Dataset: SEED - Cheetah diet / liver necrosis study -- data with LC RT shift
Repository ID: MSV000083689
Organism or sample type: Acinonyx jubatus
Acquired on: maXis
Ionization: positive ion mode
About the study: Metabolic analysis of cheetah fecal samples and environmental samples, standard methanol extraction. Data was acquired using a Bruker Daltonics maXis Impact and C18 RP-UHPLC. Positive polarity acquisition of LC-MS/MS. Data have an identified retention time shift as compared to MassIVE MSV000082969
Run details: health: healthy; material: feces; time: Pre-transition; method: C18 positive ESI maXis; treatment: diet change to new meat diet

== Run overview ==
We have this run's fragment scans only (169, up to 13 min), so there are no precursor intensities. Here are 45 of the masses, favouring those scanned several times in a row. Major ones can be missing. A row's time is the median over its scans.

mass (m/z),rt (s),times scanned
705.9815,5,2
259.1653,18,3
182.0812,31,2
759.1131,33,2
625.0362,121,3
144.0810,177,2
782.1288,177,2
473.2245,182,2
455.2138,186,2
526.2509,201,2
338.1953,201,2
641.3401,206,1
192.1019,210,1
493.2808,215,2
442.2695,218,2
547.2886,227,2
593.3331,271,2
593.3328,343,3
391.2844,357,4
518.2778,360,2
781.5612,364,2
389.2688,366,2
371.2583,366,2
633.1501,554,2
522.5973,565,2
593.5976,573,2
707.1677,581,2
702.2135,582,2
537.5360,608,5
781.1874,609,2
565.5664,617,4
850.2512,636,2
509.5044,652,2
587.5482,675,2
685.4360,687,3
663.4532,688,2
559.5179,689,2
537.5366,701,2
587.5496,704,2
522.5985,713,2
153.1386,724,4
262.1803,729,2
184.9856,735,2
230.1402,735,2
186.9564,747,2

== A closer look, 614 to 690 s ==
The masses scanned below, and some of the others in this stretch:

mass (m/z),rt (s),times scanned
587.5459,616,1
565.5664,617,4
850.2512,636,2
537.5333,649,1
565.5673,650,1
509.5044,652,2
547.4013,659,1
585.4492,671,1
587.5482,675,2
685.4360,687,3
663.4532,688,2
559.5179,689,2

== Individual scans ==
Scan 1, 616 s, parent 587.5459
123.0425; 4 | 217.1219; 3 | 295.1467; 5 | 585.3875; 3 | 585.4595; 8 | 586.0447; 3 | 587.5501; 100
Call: Composition C36H72N2NaO2+; not identified further. This ion alone may not settle the call.

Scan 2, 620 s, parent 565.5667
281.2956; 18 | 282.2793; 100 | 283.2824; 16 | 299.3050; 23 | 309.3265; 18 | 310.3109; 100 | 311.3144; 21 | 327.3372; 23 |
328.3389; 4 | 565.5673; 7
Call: Likely N-[2-(hexadecanoylamino)ethyl]octadecanamide, CCCCCCCCCCCCCCCCCC(=O)NCCNC(=O)CCCCCCCCCCCCCCC or a close isomer (C36H72N2O2, [M+H]+). Class: Fatty Acyls.
Peaks:
  565.5673 = C36H73N2O2+ (precursor)
  327.3372 = C20H43N2O+
  310.3109 = C20H40NO+
  309.3265 = C20H41N2+
  299.3050 = C18H39N2O+
  282.2793 = C18H36NO+
  281.2956 = C18H37N2+

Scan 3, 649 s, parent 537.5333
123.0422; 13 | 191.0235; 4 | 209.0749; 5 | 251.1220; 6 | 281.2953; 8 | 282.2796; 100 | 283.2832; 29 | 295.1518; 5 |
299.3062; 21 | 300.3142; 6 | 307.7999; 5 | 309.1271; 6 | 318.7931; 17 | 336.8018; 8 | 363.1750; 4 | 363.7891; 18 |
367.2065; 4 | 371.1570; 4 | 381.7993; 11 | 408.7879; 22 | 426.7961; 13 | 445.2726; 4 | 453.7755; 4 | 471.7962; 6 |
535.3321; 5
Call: Tentatively N-[2-(hexadecanoylamino)ethyl]hexadecanamide, CCCCCCCCCCCCCCCC(=O)NCCNC(=O)CCCCCCCCCCCCCCC or a related isomer (C34H68N2O2, [M+H]+).

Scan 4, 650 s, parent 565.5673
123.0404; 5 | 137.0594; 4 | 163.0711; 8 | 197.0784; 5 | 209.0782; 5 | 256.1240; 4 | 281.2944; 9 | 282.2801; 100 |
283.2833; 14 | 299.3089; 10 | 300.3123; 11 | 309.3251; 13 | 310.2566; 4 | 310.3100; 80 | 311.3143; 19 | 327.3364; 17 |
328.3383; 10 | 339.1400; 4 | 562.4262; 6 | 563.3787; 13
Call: Likely N-[2-(hexadecanoylamino)ethyl]octadecanamide, CCCCCCCCCCCCCCCCCC(=O)NCCNC(=O)CCCCCCCCCCCCCCC or a close isomer (C36H72N2O2, [M+H]+).
Peaks:
  327.3364 = C20H43N2O+
  310.3100 = C20H40NO+
  309.3251 = C20H41N2+
  282.2801 = C18H36NO+
  281.2944 = C18H37N2+
  137.0594 = C8H9O2+

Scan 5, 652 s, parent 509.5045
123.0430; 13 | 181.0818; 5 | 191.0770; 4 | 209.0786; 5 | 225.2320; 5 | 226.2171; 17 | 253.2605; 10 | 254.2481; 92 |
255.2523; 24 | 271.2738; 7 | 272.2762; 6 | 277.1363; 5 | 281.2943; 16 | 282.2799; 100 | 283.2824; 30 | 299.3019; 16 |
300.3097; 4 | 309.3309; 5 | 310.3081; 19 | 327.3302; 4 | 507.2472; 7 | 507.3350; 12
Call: Tentatively N-[2-(tetradecanoylamino)ethyl]hexadecanamide, CCCCCCCCCCCCCCCC(=O)NCCNC(=O)CCCCCCCCCCCCC or a related isomer (C32H64N2O2, [M+H]+). This scan alone may not settle the call.
Peaks:
  282.2799 = C18H36NO+
  281.2943 = C18H37N2+
  271.2738 = C16H35N2O+
  254.2481 = C16H32NO+
  226.2171 = C14H28NO+
  225.2320 = C14H29N2+

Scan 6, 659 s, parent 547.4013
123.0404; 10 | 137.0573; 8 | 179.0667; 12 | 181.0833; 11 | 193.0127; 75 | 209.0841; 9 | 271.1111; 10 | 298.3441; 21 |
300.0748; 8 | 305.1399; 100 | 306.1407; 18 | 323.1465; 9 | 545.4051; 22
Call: Composition C33H55O6+; not identified further. This scan alone may not settle the call.

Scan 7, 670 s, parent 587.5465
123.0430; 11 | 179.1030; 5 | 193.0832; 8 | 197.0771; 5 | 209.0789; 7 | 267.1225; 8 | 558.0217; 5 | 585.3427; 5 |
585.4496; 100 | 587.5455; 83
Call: Composition C36H72N2NaO2+; not identified further. This ion alone may not settle the call.

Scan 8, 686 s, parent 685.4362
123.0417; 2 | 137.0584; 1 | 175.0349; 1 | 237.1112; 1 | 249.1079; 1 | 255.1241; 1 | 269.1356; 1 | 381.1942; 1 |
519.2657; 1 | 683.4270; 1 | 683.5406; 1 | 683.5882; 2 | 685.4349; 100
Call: Best ion formula, uncertain: C42H63NaO4P+. This scan alone may not settle the call.

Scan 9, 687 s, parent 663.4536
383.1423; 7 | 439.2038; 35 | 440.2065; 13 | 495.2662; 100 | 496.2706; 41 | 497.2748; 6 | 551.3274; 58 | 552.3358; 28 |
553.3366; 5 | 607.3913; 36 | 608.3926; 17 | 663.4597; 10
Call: Level 2: Tris(2,4-di-tert-butylphenyl)phosphate | C42H63O4P | [M+H]+ | CC(C)(C)c1ccc(OP(=O)(Oc2ccc(C(C)(C)C)cc2C(C)(C)C)Oc2ccc(C(C)(C)C)cc2C(C)(C)C)c(C(C)(C)C)c1. Class: Organic phosphoric acids and derivatives.
Peaks:
  663.4597 = C42H64O4P+ (precursor)
  607.3913 = C38H56O4P+ (C4H8 lost)
  552.3358 = C34H49O4P+•
  551.3274 = C34H48O4P+
  495.2662 = C30H40O4P+
  439.2038 = C26H32O4P+
  383.1423 = C22H24O4P+

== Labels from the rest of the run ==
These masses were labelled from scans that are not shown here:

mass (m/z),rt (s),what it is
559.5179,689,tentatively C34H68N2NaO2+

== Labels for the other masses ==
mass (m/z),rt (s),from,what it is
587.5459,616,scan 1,probably C36H72N2NaO2+
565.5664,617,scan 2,"likely N-[2-(hexadecanoylamino)ethyl]octadecanamide or an isomer, C36H72N2O2 [M+H]+, usually a lab contaminant"
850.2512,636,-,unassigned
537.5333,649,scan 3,"tentatively N-[2-(hexadecanoylamino)ethyl]hexadecanamide or an isomer, C34H68N2O2 [M+H]+, usually a lab contaminant"
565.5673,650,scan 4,"likely N-[2-(hexadecanoylamino)ethyl]octadecanamide or an isomer, C36H72N2O2 [M+H]+, usually a lab contaminant"
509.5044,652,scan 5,"tentatively N-[2-(tetradecanoylamino)ethyl]hexadecanamide or an isomer, C32H64N2O2 [M+H]+, usually a lab contaminant"
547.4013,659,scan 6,probably C33H55O6+
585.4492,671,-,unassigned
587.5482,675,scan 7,probably C36H72N2NaO2+
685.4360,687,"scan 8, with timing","probably [M+Na]+ of the molecule that gives 663.4532 (putatively Tris(2,4-di-tert-butylphenyl)phosphate), usually a lab contaminant"
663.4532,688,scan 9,"putatively Tris(2,4-di-tert-butylphenyl)phosphate, C42H63O4P [M+H]+, usually a lab contaminant"

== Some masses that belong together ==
- At 688 s, 2 masses probably come from one molecule, putatively Tris(2,4-di-tert-butylphenyl)phosphate (C42H63O4P), usually a lab contaminant: 663.4532 [M+H]+ and 685.4360 [M+Na]+.